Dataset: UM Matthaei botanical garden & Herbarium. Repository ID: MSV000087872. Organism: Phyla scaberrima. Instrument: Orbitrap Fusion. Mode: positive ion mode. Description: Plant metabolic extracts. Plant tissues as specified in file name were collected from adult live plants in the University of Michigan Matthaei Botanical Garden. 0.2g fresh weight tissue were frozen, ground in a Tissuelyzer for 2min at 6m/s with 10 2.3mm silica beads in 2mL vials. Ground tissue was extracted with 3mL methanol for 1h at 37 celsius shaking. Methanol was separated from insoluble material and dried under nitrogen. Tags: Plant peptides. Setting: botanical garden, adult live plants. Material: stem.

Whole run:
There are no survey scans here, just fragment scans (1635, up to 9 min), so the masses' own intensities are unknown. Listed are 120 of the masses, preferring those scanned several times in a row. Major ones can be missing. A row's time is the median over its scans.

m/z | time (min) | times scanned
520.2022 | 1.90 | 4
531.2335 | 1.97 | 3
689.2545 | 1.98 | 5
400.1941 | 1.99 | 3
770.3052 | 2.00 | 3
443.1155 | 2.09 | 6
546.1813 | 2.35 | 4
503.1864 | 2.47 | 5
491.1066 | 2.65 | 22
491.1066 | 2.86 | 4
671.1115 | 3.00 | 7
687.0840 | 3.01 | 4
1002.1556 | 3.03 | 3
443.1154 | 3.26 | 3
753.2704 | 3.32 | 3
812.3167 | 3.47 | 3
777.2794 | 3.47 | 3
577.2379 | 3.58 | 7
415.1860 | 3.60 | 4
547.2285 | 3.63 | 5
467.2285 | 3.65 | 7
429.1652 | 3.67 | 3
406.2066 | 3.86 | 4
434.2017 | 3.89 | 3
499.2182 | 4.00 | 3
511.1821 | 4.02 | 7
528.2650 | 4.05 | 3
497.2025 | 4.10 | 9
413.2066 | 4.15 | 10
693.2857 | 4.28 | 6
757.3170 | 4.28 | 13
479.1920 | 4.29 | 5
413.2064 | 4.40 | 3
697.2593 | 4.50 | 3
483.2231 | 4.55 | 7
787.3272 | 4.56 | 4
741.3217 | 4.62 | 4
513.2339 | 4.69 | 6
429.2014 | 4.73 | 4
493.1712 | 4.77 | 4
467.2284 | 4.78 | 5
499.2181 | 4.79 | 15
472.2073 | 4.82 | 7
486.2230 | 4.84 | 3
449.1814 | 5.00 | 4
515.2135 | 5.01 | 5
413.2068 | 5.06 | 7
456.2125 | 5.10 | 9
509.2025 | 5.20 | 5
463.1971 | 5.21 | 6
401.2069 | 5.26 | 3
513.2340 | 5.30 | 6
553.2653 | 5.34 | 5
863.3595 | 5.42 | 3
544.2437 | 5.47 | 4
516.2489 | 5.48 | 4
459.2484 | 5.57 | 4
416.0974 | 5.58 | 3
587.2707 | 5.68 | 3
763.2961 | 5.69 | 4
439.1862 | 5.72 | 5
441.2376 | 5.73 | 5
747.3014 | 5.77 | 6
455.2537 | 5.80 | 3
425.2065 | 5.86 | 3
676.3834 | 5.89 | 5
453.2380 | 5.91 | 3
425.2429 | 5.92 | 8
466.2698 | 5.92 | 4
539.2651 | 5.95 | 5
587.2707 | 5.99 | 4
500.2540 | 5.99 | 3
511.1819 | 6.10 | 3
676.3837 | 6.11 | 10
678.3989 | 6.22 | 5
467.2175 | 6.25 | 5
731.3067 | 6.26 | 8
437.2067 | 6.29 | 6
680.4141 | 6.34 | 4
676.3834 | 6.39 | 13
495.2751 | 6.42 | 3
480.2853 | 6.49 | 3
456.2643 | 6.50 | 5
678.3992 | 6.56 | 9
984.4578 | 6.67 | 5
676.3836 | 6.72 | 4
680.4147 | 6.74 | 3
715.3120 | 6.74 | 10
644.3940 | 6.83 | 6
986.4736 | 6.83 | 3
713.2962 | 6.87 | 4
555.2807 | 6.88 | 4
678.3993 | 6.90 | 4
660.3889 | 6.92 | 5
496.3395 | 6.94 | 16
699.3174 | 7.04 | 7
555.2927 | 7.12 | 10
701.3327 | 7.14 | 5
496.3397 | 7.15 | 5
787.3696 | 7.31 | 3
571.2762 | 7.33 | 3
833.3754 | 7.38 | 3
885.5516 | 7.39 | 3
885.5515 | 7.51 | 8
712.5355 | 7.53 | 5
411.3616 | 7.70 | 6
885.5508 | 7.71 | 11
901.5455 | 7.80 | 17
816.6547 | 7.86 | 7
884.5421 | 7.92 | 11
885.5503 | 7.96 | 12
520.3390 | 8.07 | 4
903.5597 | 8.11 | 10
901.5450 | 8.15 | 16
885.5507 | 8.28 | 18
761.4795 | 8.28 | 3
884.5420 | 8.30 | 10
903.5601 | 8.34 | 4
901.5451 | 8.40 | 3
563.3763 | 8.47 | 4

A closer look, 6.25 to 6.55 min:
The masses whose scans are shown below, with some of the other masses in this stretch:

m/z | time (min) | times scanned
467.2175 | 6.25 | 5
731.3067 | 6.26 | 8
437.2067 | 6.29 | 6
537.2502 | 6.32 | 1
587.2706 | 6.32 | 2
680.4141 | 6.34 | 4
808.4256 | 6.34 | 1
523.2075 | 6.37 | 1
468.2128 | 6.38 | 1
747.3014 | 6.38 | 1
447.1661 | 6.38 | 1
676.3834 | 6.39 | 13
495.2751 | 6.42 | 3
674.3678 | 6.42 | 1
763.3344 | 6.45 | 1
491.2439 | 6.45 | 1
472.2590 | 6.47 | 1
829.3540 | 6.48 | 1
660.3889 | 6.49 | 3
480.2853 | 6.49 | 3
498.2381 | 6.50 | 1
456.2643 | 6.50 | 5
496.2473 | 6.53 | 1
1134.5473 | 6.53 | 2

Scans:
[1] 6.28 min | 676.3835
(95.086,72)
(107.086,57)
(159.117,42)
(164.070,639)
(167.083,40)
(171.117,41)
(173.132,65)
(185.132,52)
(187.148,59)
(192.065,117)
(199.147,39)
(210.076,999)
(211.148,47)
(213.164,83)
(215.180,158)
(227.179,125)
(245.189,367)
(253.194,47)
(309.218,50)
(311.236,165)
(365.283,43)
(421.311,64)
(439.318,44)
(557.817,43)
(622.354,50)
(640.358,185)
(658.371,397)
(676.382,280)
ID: Best ion formula, uncertain: C40H54NO8+. (p = 0.66).
Peak formulas, by exact mass: 95.086 = C7H11+ | 107.086 = C8H11+ | 159.117 = C12H15+ | 164.070 = C9H10NO2+ | 171.117 = C13H15+ | 173.132 = C13H17+ | 185.132 = C14H17+ | 187.148 = C14H19+ | 192.065 = C10H10NO3+ | 210.076 = C10H12NO4+ | 211.148 = C16H19+ | 213.164 = C16H21+ | 215.180 = C16H23+ | 227.179 = C17H23+ | 245.189 = C17H25O+ | 253.194 = C19H25+ | 311.236 = C22H31O+ | 365.283 = C26H37O+ | 658.371 = C40H52NO7+ (H2O lost) | 676.382 = precursor

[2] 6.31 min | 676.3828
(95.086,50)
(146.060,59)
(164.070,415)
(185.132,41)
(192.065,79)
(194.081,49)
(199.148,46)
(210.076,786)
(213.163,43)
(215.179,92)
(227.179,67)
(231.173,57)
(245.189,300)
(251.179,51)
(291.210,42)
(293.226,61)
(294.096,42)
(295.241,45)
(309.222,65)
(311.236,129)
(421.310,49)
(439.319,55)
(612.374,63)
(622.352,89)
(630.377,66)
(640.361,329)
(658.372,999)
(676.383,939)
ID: Best ion formula, uncertain: C40H54NO8+. (p = 0.66).
Peak formulas, by exact mass: 95.086 = C7H11+ | 146.060 = C9H8NO+ | 164.070 = C9H10NO2+ | 185.132 = C14H17+ | 192.065 = C10H10NO3+ | 194.081 = C10H12NO3+ | 199.148 = C15H19+ | 210.076 = C10H12NO4+ | 213.163 = C16H21+ | 215.179 = C16H23+ | 227.179 = C17H23+ | 231.173 = C16H23O+ | 245.189 = C17H25O+ | 251.179 = C19H23+ | 291.210 = C22H27+ | 293.226 = C22H29+ | 294.096 = C14H16NO6+ | 295.241 = C22H31+ | 311.236 = C22H31O+ | 421.310 = C29H41O2+ | 439.319 = C29H43O3+ | 622.352 = C40H48NO5+ (3 H2O lost) | 630.377 = C39H52NO6+ (CH2O2 lost) | 640.361 = C40H50NO6+ (2 H2O lost) | 658.372 = C40H52NO7+ (H2O lost) | 676.383 = precursor

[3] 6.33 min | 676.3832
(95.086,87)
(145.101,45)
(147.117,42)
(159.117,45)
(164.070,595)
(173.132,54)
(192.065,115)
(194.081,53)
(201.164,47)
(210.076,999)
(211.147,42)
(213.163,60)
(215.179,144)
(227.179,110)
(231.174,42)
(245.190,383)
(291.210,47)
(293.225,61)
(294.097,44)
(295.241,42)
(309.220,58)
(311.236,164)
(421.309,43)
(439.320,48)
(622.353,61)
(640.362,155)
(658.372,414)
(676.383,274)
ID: Best ion formula, uncertain: C40H54NO8+. (p = 0.66).
Peak formulas, by exact mass: 95.086 = C7H11+ | 145.101 = C11H13+ | 147.117 = C11H15+ | 159.117 = C12H15+ | 164.070 = C9H10NO2+ | 173.132 = C13H17+ | 192.065 = C10H10NO3+ | 194.081 = C10H12NO3+ | 201.164 = C15H21+ | 210.076 = C10H12NO4+ | 211.147 = C16H19+ | 213.163 = C16H21+ | 215.179 = C16H23+ | 227.179 = C17H23+ | 231.174 = C16H23O+ | 245.190 = C17H25O+ | 291.210 = C22H27+ | 293.225 = C22H29+ | 294.097 = C14H16NO6+ | 295.241 = C22H31+ | 309.220 = C22H29O+ | 311.236 = C22H31O+ | 421.309 = C29H41O2+ | 439.320 = C29H43O3+ | 622.353 = C40H48NO5+ (3 H2O lost) | 640.362 = C40H50NO6+ (2 H2O lost) | 658.372 = C40H52NO7+ (H2O lost) | 676.383 = precursor

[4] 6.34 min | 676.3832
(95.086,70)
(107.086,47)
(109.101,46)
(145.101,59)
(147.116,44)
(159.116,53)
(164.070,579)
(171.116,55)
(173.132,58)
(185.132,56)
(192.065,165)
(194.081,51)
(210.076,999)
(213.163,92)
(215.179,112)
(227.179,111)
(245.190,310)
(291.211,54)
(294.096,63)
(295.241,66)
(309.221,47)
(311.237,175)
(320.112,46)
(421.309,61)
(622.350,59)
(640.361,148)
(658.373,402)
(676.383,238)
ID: Best ion formula, uncertain: C40H54NO8+. (p = 0.66).
Peak formulas, by exact mass: 95.086 = C7H11+ | 107.086 = C8H11+ | 109.101 = C8H13+ | 145.101 = C11H13+ | 147.116 = C11H15+ | 159.116 = C12H15+ | 164.070 = C9H10NO2+ | 171.116 = C13H15+ | 173.132 = C13H17+ | 185.132 = C14H17+ | 192.065 = C10H10NO3+ | 194.081 = C10H12NO3+ | 210.076 = C10H12NO4+ | 213.163 = C16H21+ | 215.179 = C16H23+ | 227.179 = C17H23+ | 245.190 = C17H25O+ | 291.211 = C22H27+ | 294.096 = C14H16NO6+ | 295.241 = C22H31+ | 309.221 = C22H29O+ | 311.237 = C22H31O+ | 320.112 = C16H18NO6+ | 421.309 = C29H41O2+ | 622.350 = C40H48NO5+ (3 H2O lost) | 640.361 = C40H50NO6+ (2 H2O lost) | 658.373 = C40H52NO7+ (H2O lost) | 676.383 = precursor

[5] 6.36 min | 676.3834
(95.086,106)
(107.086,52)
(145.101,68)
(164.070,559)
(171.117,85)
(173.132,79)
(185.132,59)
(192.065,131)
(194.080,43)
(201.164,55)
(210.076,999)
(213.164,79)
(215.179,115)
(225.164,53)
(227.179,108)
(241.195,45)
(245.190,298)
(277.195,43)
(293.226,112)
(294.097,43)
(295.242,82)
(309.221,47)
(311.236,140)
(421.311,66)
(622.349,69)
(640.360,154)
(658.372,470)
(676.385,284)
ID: Best ion formula, uncertain: C40H54NO8+. (p = 0.66).
Peak formulas, by exact mass: 95.086 = C7H11+ | 107.086 = C8H11+ | 145.101 = C11H13+ | 164.070 = C9H10NO2+ | 171.117 = C13H15+ | 173.132 = C13H17+ | 185.132 = C14H17+ | 192.065 = C10H10NO3+ | 194.080 = C10H12NO3+ | 201.164 = C15H21+ | 210.076 = C10H12NO4+ | 213.164 = C16H21+ | 215.179 = C16H23+ | 227.179 = C17H23+ | 241.195 = C18H25+ | 245.190 = C17H25O+ | 277.195 = C21H25+ | 293.226 = C22H29+ | 294.097 = C14H16NO6+ | 295.242 = C22H31+ | 309.221 = C22H29O+ | 311.236 = C22H31O+ | 658.372 = C40H52NO7+ (H2O lost) | 676.385 = precursor

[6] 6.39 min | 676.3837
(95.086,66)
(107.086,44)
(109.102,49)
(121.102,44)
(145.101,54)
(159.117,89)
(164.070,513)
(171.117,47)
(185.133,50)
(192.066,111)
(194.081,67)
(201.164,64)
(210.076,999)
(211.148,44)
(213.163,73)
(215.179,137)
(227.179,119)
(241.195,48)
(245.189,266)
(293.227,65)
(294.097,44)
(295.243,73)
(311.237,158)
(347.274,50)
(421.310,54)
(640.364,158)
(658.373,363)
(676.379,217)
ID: Best ion formula, uncertain: C40H54NO8+. (p = 0.66).
Peak formulas, by exact mass: 95.086 = C7H11+ | 107.086 = C8H11+ | 109.102 = C8H13+ | 145.101 = C11H13+ | 159.117 = C12H15+ | 164.070 = C9H10NO2+ | 171.117 = C13H15+ | 185.133 = C14H17+ | 192.066 = C10H10NO3+ | 194.081 = C10H12NO3+ | 201.164 = C15H21+ | 210.076 = C10H12NO4+ | 211.148 = C16H19+ | 213.163 = C16H21+ | 215.179 = C16H23+ | 227.179 = C17H23+ | 241.195 = C18H25+ | 245.189 = C17H25O+ | 293.227 = C22H29+ | 294.097 = C14H16NO6+ | 311.237 = C22H31O+ | 421.310 = C29H41O2+ | 640.364 = C40H50NO6+ (2 H2O lost) | 658.373 = C40H52NO7+ (H2O lost) | 676.379 = precursor

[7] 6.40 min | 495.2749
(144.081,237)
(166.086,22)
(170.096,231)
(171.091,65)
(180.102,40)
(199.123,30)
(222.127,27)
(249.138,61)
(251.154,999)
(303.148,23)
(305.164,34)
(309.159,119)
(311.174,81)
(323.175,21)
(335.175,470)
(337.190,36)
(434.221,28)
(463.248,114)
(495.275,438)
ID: C31H35N4O2+; most likely C31H34N4O2 as [M+H]+. No structure assigned. (p = 0.96).
Peak formulas, by exact mass: 144.081 = C10H10N+ | 170.096 = C12H12N+ | 171.091 = C11H11N2+ | 180.102 = C10H14NO2+ | 249.138 = C17H17N2+ | 251.154 = C17H19N2+ | 309.159 = C19H21N2O2+ (C12H14N2 lost) | 311.174 = C19H23N2O2+ (C12H12N2 lost) | 335.175 = C21H23N2O2+ (C10H12N2 lost) | 463.248 = C30H31N4O+ (CH4O lost) | 495.275 = precursor
Structure candidates for C31H34N4O2 [M+H]+, most likely first: C=CC1CN2CCc3c([nH]c4ccccc34)C2CC1C(C(=O)OC)C1NCCc2c1[nH]c1ccccc21: 34% | other: 66%

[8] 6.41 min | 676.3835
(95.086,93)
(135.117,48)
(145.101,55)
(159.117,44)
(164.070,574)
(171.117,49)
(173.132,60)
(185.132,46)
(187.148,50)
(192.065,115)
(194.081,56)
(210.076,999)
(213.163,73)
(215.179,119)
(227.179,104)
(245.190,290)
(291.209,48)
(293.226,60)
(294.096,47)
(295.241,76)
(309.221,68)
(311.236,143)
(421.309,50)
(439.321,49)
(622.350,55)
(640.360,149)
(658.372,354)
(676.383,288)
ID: Best ion formula, uncertain: C40H54NO8+. (p = 0.66).
Peak formulas, by exact mass: 95.086 = C7H11+ | 135.117 = C10H15+ | 145.101 = C11H13+ | 159.117 = C12H15+ | 164.070 = C9H10NO2+ | 171.117 = C13H15+ | 173.132 = C13H17+ | 185.132 = C14H17+ | 187.148 = C14H19+ | 192.065 = C10H10NO3+ | 194.081 = C10H12NO3+ | 210.076 = C10H12NO4+ | 213.163 = C16H21+ | 215.179 = C16H23+ | 227.179 = C17H23+ | 245.190 = C17H25O+ | 293.226 = C22H29+ | 294.096 = C14H16NO6+ | 295.241 = C22H31+ | 309.221 = C22H29O+ | 311.236 = C22H31O+ | 421.309 = C29H41O2+ | 439.321 = C29H43O3+ | 658.372 = C40H52NO7+ (H2O lost) | 676.383 = precursor

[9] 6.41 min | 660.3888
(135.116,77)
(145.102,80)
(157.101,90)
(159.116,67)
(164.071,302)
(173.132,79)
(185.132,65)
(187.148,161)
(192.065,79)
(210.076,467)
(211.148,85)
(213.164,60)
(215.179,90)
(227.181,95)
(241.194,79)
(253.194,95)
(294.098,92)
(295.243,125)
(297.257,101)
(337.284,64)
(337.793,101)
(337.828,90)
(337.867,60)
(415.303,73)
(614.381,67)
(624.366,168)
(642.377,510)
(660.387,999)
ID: Best ion formula, uncertain: C40H54NO7+. (p = 0.63).
Peak formulas, by exact mass: 135.116 = C10H15+ | 145.102 = C11H13+ | 157.101 = C12H13+ | 159.116 = C12H15+ | 164.071 = C9H10NO2+ | 173.132 = C13H17+ | 185.132 = C14H17+ | 187.148 = C14H19+ | 192.065 = C10H10NO3+ | 210.076 = C10H12NO4+ | 211.148 = C16H19+ | 213.164 = C16H21+ | 215.179 = C16H23+ | 241.194 = C18H25+ | 253.194 = C19H25+ | 297.257 = C22H33+ | 624.366 = C40H50NO5+ (2 H2O lost) | 642.377 = C40H52NO6+ (H2O lost) | 660.387 = precursor

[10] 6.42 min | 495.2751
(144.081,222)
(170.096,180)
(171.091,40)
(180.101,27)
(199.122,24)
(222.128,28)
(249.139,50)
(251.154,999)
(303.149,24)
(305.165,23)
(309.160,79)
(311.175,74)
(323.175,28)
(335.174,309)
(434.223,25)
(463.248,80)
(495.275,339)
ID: C31H35N4O2+; most likely C31H34N4O2 as [M+H]+. No structure assigned. (p = 0.96).
Peak formulas, by exact mass: 144.081 = C10H10N+ | 170.096 = C12H12N+ | 171.091 = C11H11N2+ | 249.139 = C17H17N2+ | 251.154 = C17H19N2+ | 309.160 = C19H21N2O2+ (C12H14N2 lost) | 311.175 = C19H23N2O2+ (C12H12N2 lost) | 335.174 = C21H23N2O2+ (C10H12N2 lost) | 463.248 = C30H31N4O+ (CH4O lost) | 495.275 = precursor
Structure candidates for C31H34N4O2 [M+H]+, most likely first: C=CC1CN2CCc3c([nH]c4ccccc34)C2CC1C(C(=O)OC)C1NCCc2c1[nH]c1ccccc21: 34% | other: 66%

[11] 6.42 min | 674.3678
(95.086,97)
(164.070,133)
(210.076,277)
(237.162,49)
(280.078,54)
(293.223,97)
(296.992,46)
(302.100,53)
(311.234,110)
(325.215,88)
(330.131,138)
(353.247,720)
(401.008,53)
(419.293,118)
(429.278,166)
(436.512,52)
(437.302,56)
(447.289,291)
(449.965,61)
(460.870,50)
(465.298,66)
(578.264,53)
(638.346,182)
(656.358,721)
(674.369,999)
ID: Precursor loses H2O to 656.358, 2 H2O to 638.346. By mass alone: 95.086 C7H11+. Formula: undetermined. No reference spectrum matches.

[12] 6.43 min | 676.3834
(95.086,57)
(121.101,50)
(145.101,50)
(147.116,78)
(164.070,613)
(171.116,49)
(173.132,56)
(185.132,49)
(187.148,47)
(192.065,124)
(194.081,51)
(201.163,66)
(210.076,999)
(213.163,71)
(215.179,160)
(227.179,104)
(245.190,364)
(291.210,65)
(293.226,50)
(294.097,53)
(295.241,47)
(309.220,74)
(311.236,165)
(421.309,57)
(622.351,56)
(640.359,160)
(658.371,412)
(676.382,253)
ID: Best ion formula, uncertain: C40H54NO8+. (p = 0.66).
Peak formulas, by exact mass: 95.086 = C7H11+ | 121.101 = C9H13+ | 145.101 = C11H13+ | 147.116 = C11H15+ | 164.070 = C9H10NO2+ | 171.116 = C13H15+ | 173.132 = C13H17+ | 185.132 = C14H17+ | 187.148 = C14H19+ | 192.065 = C10H10NO3+ | 194.081 = C10H12NO3+ | 201.163 = C15H21+ | 210.076 = C10H12NO4+ | 213.163 = C16H21+ | 215.179 = C16H23+ | 227.179 = C17H23+ | 245.190 = C17H25O+ | 291.210 = C22H27+ | 293.226 = C22H29+ | 294.097 = C14H16NO6+ | 295.241 = C22H31+ | 309.220 = C22H29O+ | 311.236 = C22H31O+ | 421.309 = C29H41O2+ | 622.351 = C40H48NO5+ (3 H2O lost) | 658.371 = C40H52NO7+ (H2O lost) | 676.382 = precursor

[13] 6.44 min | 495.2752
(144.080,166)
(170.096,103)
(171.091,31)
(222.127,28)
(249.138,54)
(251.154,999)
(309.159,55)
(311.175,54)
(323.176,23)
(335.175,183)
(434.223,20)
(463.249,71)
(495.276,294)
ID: C31H35N4O2+; most likely C31H34N4O2 as [M+H]+. No structure assigned. (p = 0.96).
Peak formulas, by exact mass: 144.080 = C10H10N+ | 170.096 = C12H12N+ | 249.138 = C17H17N2+ | 251.154 = C17H19N2+ | 309.159 = C19H21N2O2+ (C12H14N2 lost) | 311.175 = C19H23N2O2+ (C12H12N2 lost) | 335.175 = C21H23N2O2+ (C10H12N2 lost) | 463.249 = C30H31N4O+ (CH4O lost) | 495.276 = precursor
Structure candidates for C31H34N4O2 [M+H]+, most likely first: C=CC1CN2CCc3c([nH]c4ccccc34)C2CC1C(C(=O)OC)C1NCCc2c1[nH]c1ccccc21: 34% | other: 66%

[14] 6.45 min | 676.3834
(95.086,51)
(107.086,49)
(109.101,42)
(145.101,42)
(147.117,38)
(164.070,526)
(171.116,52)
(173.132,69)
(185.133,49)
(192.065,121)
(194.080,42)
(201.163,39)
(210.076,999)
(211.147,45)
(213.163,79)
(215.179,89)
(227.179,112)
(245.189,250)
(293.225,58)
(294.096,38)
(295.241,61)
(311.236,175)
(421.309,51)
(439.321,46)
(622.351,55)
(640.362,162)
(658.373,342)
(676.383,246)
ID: Best ion formula, uncertain: C40H54NO8+. (p = 0.66).
Peak formulas, by exact mass: 95.086 = C7H11+ | 107.086 = C8H11+ | 109.101 = C8H13+ | 145.101 = C11H13+ | 164.070 = C9H10NO2+ | 171.116 = C13H15+ | 173.132 = C13H17+ | 185.133 = C14H17+ | 192.065 = C10H10NO3+ | 194.080 = C10H12NO3+ | 210.076 = C10H12NO4+ | 211.147 = C16H19+ | 213.163 = C16H21+ | 215.179 = C16H23+ | 227.179 = C17H23+ | 245.189 = C17H25O+ | 295.241 = C22H31+ | 311.236 = C22H31O+ | 421.309 = C29H41O2+ | 439.321 = C29H43O3+ | 622.351 = C40H48NO5+ (3 H2O lost) | 640.362 = C40H50NO6+ (2 H2O lost) | 658.373 = C40H52NO7+ (H2O lost) | 676.383 = precursor

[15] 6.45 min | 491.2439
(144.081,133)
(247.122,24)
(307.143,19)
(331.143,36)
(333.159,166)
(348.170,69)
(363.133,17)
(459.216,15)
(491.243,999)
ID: By mass alone: 144.081 C10H10N+. Ranked ion formulas (unconfirmed): C31H31N4O2+ 0.31. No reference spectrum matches.

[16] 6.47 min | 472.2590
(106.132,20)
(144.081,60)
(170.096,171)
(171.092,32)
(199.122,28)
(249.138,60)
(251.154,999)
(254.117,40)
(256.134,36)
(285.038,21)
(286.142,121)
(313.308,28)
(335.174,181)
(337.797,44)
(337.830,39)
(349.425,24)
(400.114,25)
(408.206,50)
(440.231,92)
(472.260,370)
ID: Ion formula C29H34N3O3+; adduct and structure open. (p = 0.94).
Peak formulas, by exact mass: 144.081 = C10H10N+ | 170.096 = C12H12N+ | 249.138 = C17H17N2+ | 251.154 = C17H19N2+ | 254.117 = C16H16NO2+ | 335.174 = C21H23N2O2+ (C8H11NO lost) | 408.206 = C27H26N3O+ | 440.231 = C28H30N3O2+ (CH4O lost) | 472.260 = precursor

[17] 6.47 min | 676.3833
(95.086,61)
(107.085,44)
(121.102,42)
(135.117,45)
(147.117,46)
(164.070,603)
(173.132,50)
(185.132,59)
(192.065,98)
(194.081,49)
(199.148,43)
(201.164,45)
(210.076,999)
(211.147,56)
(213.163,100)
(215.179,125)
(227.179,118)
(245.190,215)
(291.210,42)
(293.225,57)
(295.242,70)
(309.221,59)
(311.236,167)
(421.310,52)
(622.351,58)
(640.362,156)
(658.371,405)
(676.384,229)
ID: Best ion formula, uncertain: C40H54NO8+. (p = 0.66).
Peak formulas, by exact mass: 95.086 = C7H11+ | 107.085 = C8H11+ | 121.102 = C9H13+ | 135.117 = C10H15+ | 147.117 = C11H15+ | 164.070 = C9H10NO2+ | 173.132 = C13H17+ | 185.132 = C14H17+ | 192.065 = C10H10NO3+ | 194.081 = C10H12NO3+ | 199.148 = C15H19+ | 201.164 = C15H21+ | 210.076 = C10H12NO4+ | 211.147 = C16H19+ | 213.163 = C16H21+ | 215.179 = C16H23+ | 227.179 = C17H23+ | 245.190 = C17H25O+ | 291.210 = C22H27+ | 293.225 = C22H29+ | 295.242 = C22H31+ | 309.221 = C22H29O+ | 311.236 = C22H31O+ | 421.310 = C29H41O2+ | 622.351 = C40H48NO5+ (3 H2O lost) | 640.362 = C40H50NO6+ (2 H2O lost) | 658.371 = C40H52NO7+ (H2O lost) | 676.384 = precursor

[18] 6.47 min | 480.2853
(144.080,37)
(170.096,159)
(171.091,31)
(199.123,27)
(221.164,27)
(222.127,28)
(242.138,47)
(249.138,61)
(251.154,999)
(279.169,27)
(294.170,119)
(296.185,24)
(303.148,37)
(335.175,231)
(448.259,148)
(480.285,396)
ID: C28H38N3O4+; most likely C28H37N3O4 as [M+H]+. No structure assigned. (p = 0.97).
Peak formulas, by exact mass: 170.096 = C12H12N+ | 242.138 = C12H20NO4+ | 249.138 = C17H17N2+ | 251.154 = C17H19N2+ | 294.170 = C16H24NO4+ (C12H14N2 lost) | 335.175 = C21H23N2O2+ (C7H15NO2 lost) | 448.259 = C27H34N3O3+ (CH4O lost) | 480.285 = precursor

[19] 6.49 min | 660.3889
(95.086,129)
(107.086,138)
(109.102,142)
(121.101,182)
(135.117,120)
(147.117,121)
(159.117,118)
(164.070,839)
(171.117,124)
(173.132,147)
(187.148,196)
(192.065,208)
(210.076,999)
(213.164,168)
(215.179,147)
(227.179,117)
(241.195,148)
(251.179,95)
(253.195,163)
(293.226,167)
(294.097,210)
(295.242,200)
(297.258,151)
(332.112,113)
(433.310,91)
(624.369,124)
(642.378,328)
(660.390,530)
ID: Best ion formula, uncertain: C40H54NO7+. (p = 0.63).
Peak formulas, by exact mass: 95.086 = C7H11+ | 107.086 = C8H11+ | 109.102 = C8H13+ | 121.101 = C9H13+ | 135.117 = C10H15+ | 147.117 = C11H15+ | 159.117 = C12H15+ | 164.070 = C9H10NO2+ | 171.117 = C13H15+ | 173.132 = C13H17+ | 187.148 = C14H19+ | 192.065 = C10H10NO3+ | 210.076 = C10H12NO4+ | 213.164 = C16H21+ | 215.179 = C16H23+ | 227.179 = C17H23+ | 241.195 = C18H25+ | 251.179 = C19H23+ | 253.195 = C19H25+ | 293.226 = C22H29+ | 294.097 = C14H16NO6+ | 295.242 = C22H31+ | 297.258 = C22H33+ | 332.112 = C17H18NO6+ | 433.310 = C30H41O2+ | 624.369 = C40H50NO5+ (2 H2O lost) | 642.378 = C40H52NO6+ (H2O lost) | 660.390 = precursor

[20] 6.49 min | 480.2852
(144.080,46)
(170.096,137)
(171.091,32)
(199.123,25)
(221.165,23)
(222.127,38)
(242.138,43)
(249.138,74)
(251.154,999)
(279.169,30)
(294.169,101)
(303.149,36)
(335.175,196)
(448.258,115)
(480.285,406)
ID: C28H38N3O4+; most likely C28H37N3O4 as [M+H]+. No structure assigned. (p = 0.97).
Peak formulas, by exact mass: 144.080 = C10H10N+ | 170.096 = C12H12N+ | 242.138 = C12H20NO4+ | 249.138 = C17H17N2+ | 251.154 = C17H19N2+ | 294.169 = C16H24NO4+ (C12H14N2 lost) | 335.175 = C21H23N2O2+ (C7H15NO2 lost) | 448.258 = C27H34N3O3+ (CH4O lost) | 480.285 = precursor

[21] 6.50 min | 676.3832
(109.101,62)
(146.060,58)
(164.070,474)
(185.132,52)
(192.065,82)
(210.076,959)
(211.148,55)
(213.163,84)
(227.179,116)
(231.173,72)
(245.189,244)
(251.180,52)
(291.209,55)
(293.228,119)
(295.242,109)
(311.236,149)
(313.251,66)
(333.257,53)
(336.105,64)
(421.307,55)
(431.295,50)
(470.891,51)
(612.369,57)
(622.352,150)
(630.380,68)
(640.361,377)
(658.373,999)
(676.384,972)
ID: Best ion formula, uncertain: C40H54NO8+. (p = 0.66).
Peak formulas, by exact mass: 109.101 = C8H13+ | 146.060 = C9H8NO+ | 164.070 = C9H10NO2+ | 185.132 = C14H17+ | 192.065 = C10H10NO3+ | 210.076 = C10H12NO4+ | 211.148 = C16H19+ | 213.163 = C16H21+ | 227.179 = C17H23+ | 231.173 = C16H23O+ | 295.242 = C22H31+ | 311.236 = C22H31O+ | 313.251 = C22H33O+ | 333.257 = C25H33+ | 431.295 = C30H39O2+ | 612.369 = C39H50NO5+ (CH2O2 + H2O lost) | 622.352 = C40H48NO5+ (3 H2O lost) | 640.361 = C40H50NO6+ (2 H2O lost) | 658.373 = C40H52NO7+ (H2O lost) | 676.384 = precursor

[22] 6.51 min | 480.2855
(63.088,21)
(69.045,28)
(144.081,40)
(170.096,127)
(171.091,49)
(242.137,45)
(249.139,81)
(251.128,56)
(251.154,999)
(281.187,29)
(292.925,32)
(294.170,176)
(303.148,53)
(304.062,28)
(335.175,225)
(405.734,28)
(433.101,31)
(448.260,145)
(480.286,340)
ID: C28H38N3O4+; most likely C28H37N3O4 as [M+H]+. No structure assigned. (p = 0.97).
Peak formulas, by exact mass: 170.096 = C12H12N+ | 171.091 = C11H11N2+ | 242.137 = C12H20NO4+ | 249.139 = C17H17N2+ | 251.128 = C14H19O4+ | 251.154 = C17H19N2+ | 294.170 = C16H24NO4+ (C12H14N2 lost) | 303.148 = C20H19N2O+ (C8H19NO3 lost) | 335.175 = C21H23N2O2+ (C7H15NO2 lost) | 480.286 = precursor

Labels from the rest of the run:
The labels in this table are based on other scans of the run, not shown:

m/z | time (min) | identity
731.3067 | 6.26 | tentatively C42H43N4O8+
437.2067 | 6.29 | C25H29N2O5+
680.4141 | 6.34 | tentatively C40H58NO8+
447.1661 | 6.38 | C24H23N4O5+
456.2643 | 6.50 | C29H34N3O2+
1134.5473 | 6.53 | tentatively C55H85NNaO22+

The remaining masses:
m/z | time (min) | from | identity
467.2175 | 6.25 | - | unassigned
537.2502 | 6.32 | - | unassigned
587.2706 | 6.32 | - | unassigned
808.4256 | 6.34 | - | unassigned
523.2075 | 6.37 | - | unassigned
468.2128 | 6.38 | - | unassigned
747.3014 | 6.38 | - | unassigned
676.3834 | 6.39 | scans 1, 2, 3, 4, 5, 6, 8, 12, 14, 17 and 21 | tentatively C40H54NO8+
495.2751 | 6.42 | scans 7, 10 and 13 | probably C31H34N4O2 [M+H]+
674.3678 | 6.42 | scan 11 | unassigned
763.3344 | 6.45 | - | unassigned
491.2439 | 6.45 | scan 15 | unassigned
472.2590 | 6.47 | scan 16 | C29H34N3O3+
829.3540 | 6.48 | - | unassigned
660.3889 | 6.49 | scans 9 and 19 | tentatively C40H54NO7+
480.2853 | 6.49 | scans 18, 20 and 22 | probably C28H37N3O4 [M+H]+
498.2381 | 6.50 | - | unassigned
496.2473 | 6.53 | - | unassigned